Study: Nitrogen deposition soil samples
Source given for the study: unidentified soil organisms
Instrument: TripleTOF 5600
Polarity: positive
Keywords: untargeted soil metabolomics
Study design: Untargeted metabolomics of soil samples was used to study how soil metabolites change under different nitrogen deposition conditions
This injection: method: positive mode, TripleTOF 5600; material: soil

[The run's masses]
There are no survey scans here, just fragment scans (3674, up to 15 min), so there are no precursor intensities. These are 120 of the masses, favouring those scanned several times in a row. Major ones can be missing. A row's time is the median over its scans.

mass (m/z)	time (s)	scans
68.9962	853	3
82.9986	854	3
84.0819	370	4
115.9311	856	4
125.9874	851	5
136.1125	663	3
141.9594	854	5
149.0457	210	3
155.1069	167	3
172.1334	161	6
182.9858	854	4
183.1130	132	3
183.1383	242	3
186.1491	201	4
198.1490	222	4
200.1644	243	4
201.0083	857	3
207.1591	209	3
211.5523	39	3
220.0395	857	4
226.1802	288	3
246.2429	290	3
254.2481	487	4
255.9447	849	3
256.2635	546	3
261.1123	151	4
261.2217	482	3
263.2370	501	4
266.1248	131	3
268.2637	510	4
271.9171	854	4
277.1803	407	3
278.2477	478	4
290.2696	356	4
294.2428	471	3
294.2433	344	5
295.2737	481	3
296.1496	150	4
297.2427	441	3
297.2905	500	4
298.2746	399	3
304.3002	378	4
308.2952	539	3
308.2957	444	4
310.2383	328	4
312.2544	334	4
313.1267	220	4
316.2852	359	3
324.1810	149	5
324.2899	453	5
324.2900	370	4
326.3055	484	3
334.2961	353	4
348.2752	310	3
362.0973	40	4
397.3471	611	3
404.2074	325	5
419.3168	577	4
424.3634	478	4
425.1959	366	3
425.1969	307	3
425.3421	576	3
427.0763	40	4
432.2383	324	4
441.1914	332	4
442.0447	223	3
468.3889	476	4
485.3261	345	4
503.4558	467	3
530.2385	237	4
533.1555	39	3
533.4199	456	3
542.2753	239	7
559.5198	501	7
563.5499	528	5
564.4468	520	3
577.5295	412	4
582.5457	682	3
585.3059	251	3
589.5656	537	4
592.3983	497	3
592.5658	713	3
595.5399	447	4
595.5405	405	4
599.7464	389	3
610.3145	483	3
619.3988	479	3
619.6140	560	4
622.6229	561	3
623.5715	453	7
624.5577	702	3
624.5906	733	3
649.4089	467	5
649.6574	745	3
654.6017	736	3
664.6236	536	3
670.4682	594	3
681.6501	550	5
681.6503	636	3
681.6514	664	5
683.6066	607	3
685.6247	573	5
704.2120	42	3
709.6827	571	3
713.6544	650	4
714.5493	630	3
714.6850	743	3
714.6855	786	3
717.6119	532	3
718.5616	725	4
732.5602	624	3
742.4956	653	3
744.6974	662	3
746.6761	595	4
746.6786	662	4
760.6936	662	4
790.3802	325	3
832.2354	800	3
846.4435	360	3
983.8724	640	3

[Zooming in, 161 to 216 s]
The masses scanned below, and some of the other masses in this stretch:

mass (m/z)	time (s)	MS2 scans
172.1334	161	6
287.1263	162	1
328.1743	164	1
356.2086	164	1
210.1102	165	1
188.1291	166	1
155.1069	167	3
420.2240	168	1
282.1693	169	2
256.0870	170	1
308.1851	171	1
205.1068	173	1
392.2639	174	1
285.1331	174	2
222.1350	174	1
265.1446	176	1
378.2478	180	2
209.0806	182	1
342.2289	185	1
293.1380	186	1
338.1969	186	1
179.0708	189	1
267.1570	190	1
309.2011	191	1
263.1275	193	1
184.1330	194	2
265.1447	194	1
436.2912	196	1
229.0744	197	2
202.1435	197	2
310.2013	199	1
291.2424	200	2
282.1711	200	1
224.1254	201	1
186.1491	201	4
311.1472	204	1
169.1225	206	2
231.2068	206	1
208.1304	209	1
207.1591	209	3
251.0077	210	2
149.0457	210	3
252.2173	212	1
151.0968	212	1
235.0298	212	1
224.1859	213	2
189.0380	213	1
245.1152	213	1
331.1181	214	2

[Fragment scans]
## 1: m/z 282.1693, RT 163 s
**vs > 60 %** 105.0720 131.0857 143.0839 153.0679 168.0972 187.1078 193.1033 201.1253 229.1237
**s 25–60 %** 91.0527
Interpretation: Peaks explained: 229.1237 C15H17O2+, 193.1033 C15H13+, 131.0857 C10H11+. Ion formula probably C15H24NO4+. Some main peaks are unassigned, so the spectrum may be mixed.

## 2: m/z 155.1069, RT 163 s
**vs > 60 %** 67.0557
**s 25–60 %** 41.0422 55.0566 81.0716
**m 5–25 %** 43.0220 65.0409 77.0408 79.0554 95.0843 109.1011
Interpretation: Assigned ions: 109.1011 C8H13+, 81.0716 C6H9+, 79.0554 C6H7+, 67.0557 C5H7+. Ion C9H15O2+, likely [M+H]+ of C9H14O2; structure open. Estimated probability 0.96.

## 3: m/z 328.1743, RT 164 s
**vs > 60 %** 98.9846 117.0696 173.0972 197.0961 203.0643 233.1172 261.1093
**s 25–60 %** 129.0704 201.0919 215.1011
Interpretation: Fragments with one fitting formula: 129.0704 C10H9+. Formula: undetermined. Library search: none.

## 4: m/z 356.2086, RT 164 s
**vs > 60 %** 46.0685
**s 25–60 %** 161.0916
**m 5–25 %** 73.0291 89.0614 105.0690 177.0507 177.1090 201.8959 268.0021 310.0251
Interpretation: Fragments with one fitting formula: 161.0916 C6H13N2O3+, 89.0614 C4H9O2+, 73.0291 C3H5O2+. Often a marker: 89.0614 (polyethylene glycol unit); isomers are possible. Formula: undetermined. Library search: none.

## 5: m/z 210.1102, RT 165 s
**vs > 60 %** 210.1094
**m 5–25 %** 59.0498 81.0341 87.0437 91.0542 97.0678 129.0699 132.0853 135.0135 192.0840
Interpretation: Ion C9H17NNaO3+, likely [M+Na]+ of C9H17NO3; structure open. Another ion of the same compound would help confirm this. Estimated probability 0.87.

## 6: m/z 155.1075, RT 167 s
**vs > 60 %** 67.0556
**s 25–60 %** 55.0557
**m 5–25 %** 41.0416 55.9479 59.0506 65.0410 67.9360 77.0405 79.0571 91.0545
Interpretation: Fragment formulas: 91.0545 C7H7+, 67.0556 C5H7+, 59.0506 C3H7O+, 55.0557 C4H7+. Ion C9H15O2+, likely [M+H]+ of C9H14O2; structure open. Estimated probability 0.95.

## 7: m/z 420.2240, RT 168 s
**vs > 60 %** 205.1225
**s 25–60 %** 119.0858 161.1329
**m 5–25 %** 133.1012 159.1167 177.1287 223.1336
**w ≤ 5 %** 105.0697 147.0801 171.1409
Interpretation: Fragments: 205.1225 C13H17O2+, 161.1329 C12H17+. Ion C19H34NO9+, likely [M+NH4]+ of C19H30O9; structure open. Estimated probability 0.92.

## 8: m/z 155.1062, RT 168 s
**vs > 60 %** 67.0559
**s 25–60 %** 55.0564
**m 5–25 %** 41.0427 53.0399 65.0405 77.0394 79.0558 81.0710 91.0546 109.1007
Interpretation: Losses from the precursor: CH2O2 to 109.1007. Ion C9H15O2+, likely [M+H]+ of C9H14O2; structure open. Estimated probability 0.83.

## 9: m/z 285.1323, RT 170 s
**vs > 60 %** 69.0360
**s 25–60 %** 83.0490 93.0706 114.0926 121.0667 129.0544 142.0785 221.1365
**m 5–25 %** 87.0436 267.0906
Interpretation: Fragments with one fitting formula: 93.0706 C7H9+, 87.0436 C4H7O2+. Formula: undetermined. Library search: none.

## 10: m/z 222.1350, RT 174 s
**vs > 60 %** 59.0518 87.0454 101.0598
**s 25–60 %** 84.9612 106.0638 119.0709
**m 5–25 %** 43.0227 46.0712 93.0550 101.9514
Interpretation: Ion C9H20NO5+, likely [M+NH4]+ of C9H16O5; structure open. This scan alone may not settle the call. Estimated probability 0.89.
Candidates for C9H16O5 [M+NH4]+, with the chance of each:
- 12% [(2R)-4-methoxy-4-oxobutan-2-yl] (3R)-3-hydroxybutanoate, COC(=O)CC(C)OC(=O)CC(C)O (in silico)
- 88% other

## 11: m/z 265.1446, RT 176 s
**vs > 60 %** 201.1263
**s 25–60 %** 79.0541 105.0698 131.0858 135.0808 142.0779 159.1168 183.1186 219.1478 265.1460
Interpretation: Fragments: 201.1263 C14H17O+, 183.1186 C14H15+, 159.1168 C12H15+, 131.0858 C10H11+, 105.0698 C8H9+, 79.0541 C6H7+. The ion is C15H21O4+. Estimated probability 0.99.
Candidates, with the chance of each:
- 4% C=C1C(=O)OC2C1CCC(C)C(CCC(=O)O)C2(C)O as [M+H-H2O]+
- 4% Coronopilin, C=C1C(=O)OC2C1CCC(C)C1(O)CCC(=O)C21C as [M+H]+
- 3% C=C1C(=O)OC2C(=C)C(CCC(=O)O)C(C)CCC12 as [M+H]+
- 89% other

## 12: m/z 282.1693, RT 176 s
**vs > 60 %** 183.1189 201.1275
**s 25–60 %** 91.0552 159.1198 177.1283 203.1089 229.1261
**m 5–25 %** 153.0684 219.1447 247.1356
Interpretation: Fragments: 201.1275 C14H17O+, 183.1189 C14H15+. The ion is C15H24NO4+. Estimated probability 0.99. Class: Prenol lipids.

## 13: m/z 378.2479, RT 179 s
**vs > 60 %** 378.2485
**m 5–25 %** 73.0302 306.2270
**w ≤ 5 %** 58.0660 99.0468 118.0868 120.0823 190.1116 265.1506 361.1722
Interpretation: Peaks explained: 306.2270 C15H32NO5+, 120.0823 C8H10N+, 58.0660 C3H8N+. Ion formula probably C18H36NO7+. Estimated probability 0.84.

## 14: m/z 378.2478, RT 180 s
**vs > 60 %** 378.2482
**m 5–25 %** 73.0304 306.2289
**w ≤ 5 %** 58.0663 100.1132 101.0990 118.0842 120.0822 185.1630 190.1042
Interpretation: Ion formula probably C18H36NO7+. This scan alone may not settle the call. Estimated probability 0.75.

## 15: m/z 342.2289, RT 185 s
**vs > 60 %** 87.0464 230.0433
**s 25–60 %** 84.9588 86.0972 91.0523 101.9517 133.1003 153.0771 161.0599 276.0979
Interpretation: Fragments with one fitting formula: 86.0972 C5H12N+. Often a marker: 86.0972 (leucine or isoleucine immonium); isomers are possible. Formula: undetermined. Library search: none.

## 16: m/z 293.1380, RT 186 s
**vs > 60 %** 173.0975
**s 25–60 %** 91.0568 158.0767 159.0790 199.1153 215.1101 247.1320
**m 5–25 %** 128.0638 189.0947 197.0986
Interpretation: Losses from the precursor: CH2O2 to 247.1320. Fragment formulas: 247.1320 C15H19O3+, 173.0975 C12H13O+. Ion C16H21O5+, likely [M+H]+ of C16H20O5; structure open. Estimated probability 0.84.
Candidates for C16H20O5 [M+H]+, with the chance of each:
- 13% COC(=O)CC1C=CC(OC)C2(C)C(=O)C=C(C)C(=O)C12
- 4% 5-[4-(4-methoxy-4-oxobutyl)phenyl]-5-oxopentanoic acid, COC(=O)CCCc1ccc(C(=O)CCCC(=O)O)cc1
- 83% other

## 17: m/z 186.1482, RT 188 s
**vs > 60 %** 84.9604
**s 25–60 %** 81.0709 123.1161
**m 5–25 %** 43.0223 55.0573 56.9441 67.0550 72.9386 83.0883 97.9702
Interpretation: Assigned product ions: 123.1161 C9H15+, 81.0709 C6H9+. The ion is C10H20NO2+. Some main peaks are unassigned, so the spectrum may be mixed.

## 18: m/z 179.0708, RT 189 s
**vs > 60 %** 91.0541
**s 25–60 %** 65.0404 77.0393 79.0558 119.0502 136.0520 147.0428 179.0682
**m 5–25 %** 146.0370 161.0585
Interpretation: Assigned product ions: 119.0502 C8H7O+, 91.0541 C7H7+. Ion C10H11O3+, likely [M+H]+ of C10H10O3; structure open. Estimated probability 0.96.
Candidates for C10H10O3 [M+H]+, with the chance of each:
- 12% Coniferyl aldehyde, COc1cc(C=CC=O)ccc1O
- 8% 3-(3-hydroxy-4-methoxyphenyl)prop-2-enal, COc1ccc(C=CC=O)cc1O
- 3% 7-methoxy-2H-chromen-8-ol, COc1ccc2c(c1O)OCC=C2
- 77% other

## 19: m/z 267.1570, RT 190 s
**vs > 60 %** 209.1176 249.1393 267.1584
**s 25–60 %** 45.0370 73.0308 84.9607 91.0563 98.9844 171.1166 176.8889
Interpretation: Formula: undetermined. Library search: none.

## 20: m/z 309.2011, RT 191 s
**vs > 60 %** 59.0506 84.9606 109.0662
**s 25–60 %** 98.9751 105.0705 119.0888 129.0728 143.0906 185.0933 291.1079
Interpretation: Fragments with one fitting formula: 109.0662 C7H9O+, 105.0705 C8H9+, 59.0506 C3H7O+. Formula: undetermined. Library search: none.

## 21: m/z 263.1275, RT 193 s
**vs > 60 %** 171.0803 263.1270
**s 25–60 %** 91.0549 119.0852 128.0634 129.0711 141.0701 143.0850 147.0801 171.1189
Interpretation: Peaks explained: 171.0803 C12H11O+, 91.0549 C7H7+. [M+H]+ of C15H18O4; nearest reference CC1=C2C(=O)CC(C)=C2C2OC(=O)C(C)C2C(O)C1, or a close isomer.

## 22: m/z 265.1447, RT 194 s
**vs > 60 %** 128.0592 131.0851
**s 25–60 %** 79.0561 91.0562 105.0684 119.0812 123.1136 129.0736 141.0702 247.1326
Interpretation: Losses from the precursor: H2O to 247.1326. Peaks explained: 247.1326 C15H19O3+, 141.0702 C11H9+, 131.0851 C10H11+. The ion is C15H21O4+. Some main peaks are unassigned, so the spectrum may be mixed.

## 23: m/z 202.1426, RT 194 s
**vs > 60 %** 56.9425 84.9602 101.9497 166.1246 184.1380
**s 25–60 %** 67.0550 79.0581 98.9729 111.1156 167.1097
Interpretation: Ion formula probably C10H20NO3+. This scan alone may not settle the call. Some main peaks are unassigned, so the spectrum may be mixed.

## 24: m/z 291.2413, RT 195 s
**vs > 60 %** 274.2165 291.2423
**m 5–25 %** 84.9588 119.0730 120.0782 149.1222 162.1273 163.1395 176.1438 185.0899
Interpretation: Losses from the precursor: NH3 to 274.2165. Ion formula probably C18H31N2O+. This scan alone may not settle the call. Estimated probability 0.82.

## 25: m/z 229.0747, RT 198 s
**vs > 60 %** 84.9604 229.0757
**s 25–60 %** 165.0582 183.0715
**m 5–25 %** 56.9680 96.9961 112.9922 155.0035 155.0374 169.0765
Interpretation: Losses from the precursor: CH2O2 + H2O to 165.0582. Formula: undetermined. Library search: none.

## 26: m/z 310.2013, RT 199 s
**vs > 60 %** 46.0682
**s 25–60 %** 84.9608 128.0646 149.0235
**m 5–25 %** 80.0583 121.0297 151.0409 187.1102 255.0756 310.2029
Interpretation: Formula: undetermined. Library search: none.

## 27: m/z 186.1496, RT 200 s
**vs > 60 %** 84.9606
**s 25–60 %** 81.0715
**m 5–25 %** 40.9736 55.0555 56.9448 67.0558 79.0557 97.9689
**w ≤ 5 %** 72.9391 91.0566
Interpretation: Peaks explained: 81.0715 C6H9+, 79.0557 C6H7+, 67.0558 C5H7+, 55.0555 C4H7+. The ion is C10H20NO2+. Some main peaks are unassigned, so the spectrum may be mixed.

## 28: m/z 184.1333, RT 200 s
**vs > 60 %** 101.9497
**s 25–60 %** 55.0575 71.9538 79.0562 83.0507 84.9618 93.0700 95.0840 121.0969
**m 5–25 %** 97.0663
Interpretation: Losses from the precursor: C3H9NO2 to 93.0700. Peaks explained: 97.0663 C6H9O+, 93.0700 C7H9+, 83.0507 C5H7O+. The ion is C10H18NO2+. Some main peaks are unassigned, so the spectrum may be mixed.

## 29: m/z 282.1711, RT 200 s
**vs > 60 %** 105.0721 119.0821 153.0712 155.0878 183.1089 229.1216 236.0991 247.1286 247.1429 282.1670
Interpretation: Formula: undetermined. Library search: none.

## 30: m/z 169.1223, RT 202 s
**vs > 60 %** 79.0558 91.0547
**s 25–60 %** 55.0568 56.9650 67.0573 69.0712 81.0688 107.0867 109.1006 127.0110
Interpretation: Assigned product ions: 109.1006 C8H13+, 107.0867 C8H11+, 91.0547 C7H7+, 81.0688 C6H9+, 79.0558 C6H7+, 69.0712 C5H9+. The ion is C10H17O2+. Estimated probability 1.00.

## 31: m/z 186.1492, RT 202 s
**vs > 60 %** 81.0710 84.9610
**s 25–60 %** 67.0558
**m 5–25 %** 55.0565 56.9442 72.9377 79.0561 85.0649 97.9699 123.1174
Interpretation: The ion is C10H20NO2+. This scan alone may not settle the call. Some main peaks are unassigned, so the spectrum may be mixed.

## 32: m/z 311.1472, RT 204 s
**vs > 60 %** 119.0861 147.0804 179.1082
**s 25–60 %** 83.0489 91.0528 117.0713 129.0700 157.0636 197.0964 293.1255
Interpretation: Fragments with one fitting formula: 119.0861 C9H11+. Formula: undetermined. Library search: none.

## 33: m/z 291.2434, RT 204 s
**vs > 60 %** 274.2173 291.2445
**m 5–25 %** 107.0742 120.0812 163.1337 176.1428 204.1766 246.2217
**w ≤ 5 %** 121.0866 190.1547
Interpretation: Assigned product ions: 274.2173 C18H28NO+, 246.2217 C17H28N+, 176.1428 C12H18N+, 120.0812 C8H10N+. Ion C18H31N2O+, likely [M+H]+ of C18H30N2O; structure open. Estimated probability 0.74.

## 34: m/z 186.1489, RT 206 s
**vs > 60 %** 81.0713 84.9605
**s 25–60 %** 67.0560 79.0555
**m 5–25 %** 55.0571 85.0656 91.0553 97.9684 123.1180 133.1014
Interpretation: Assigned ions: 91.0553 C7H7+, 81.0713 C6H9+, 79.0555 C6H7+, 67.0560 C5H7+. The ion is C10H20NO2+. Estimated probability 1.00.

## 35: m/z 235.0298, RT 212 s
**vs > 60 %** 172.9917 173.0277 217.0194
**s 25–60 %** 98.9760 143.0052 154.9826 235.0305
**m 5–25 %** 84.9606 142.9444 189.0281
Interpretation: Losses from the precursor: H2O to 217.0194. Formula: undetermined. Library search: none.

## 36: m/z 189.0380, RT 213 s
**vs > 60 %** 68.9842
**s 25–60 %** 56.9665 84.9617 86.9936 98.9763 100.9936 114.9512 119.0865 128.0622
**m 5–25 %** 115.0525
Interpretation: Likely inorganic or metal-containing ion. Estimated probability 0.80.

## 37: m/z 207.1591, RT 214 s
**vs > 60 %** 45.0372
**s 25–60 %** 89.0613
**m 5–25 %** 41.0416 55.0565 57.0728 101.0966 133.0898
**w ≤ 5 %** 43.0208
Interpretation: Assigned ions: 101.0966 C6H13O+, 89.0613 C4H9O2+. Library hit: Triethylene glycol monobutyl ether; C10H22O4; [M+H]+; CCCCOCCOCCOCCO.

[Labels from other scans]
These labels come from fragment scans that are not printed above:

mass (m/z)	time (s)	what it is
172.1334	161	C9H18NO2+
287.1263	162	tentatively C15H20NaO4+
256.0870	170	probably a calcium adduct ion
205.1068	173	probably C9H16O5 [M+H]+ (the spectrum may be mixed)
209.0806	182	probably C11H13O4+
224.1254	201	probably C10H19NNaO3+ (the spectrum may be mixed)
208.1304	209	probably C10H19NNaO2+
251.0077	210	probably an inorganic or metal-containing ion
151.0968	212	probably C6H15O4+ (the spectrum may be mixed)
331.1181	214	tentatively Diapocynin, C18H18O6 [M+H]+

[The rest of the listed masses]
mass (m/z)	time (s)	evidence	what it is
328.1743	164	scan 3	unassigned
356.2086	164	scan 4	unassigned
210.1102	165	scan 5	probably C9H17NO3 [M+Na]+
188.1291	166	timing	probably [M+H]+ of the molecule that gives 210.1102 (C9H17NO3)
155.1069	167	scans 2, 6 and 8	probably C9H14O2 [M+H]+
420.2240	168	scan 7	probably C19H30O9 [M+NH4]+
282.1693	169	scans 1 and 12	tentatively C15H24NO4+ (the spectrum may be mixed)
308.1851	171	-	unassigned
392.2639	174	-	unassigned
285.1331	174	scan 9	unassigned
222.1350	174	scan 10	probably C9H16O5 [M+NH4]+
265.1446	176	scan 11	C15H21O4+
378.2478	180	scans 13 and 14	tentatively C18H36NO7+
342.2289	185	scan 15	unassigned
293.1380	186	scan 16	probably C16H20O5 [M+H]+
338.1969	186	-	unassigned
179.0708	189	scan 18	probably C10H10O3 [M+H]+
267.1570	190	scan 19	unassigned
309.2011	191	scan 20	unassigned
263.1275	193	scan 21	tentatively CC1=C2C(=O)CC(C)=C2C2OC(=O)C(C)C2C(O)C1 or an isomer, C15H18O4 [M+H]+
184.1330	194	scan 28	probably C10H18NO2+ (the spectrum may be mixed)
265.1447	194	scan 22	probably C15H21O4+ (the spectrum may be mixed)
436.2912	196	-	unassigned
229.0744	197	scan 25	unassigned
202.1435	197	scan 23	tentatively C10H20NO3+ (the spectrum may be mixed)
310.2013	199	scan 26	unassigned
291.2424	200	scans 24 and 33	probably C18H30N2O [M+H]+
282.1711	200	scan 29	unassigned
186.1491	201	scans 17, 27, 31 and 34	probably C10H20NO2+ (the spectrum may be mixed)
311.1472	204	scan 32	unassigned
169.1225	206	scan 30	C10H17O2+
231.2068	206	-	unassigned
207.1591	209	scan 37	putatively Triethylene glycol monobutyl ether, C10H22O4 [M+H]+, usually a lab contaminant
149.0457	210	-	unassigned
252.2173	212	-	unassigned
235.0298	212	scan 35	unassigned
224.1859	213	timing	probably [M+NH4]+ of the molecule that gives 207.1591 (putatively Triethylene glycol monobutyl ether), usually a lab contaminant
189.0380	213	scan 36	probably an inorganic or metal-containing ion
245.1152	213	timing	probably [M+K]+ of the molecule that gives 207.1591 (putatively Triethylene glycol monobutyl ether), usually a lab contaminant

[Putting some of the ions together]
- At 165 s, 2 masses probably come from one molecule, C9H17NO3: 210.1102 [M+Na]+ and 188.1291 [M+H]+.
- At 209 s, 3 masses probably come from one molecule, putatively Triethylene glycol monobutyl ether (C10H22O4), usually a lab contaminant: 207.1591 [M+H]+, 224.1859 [M+NH4]+ and 245.1152 [M+K]+.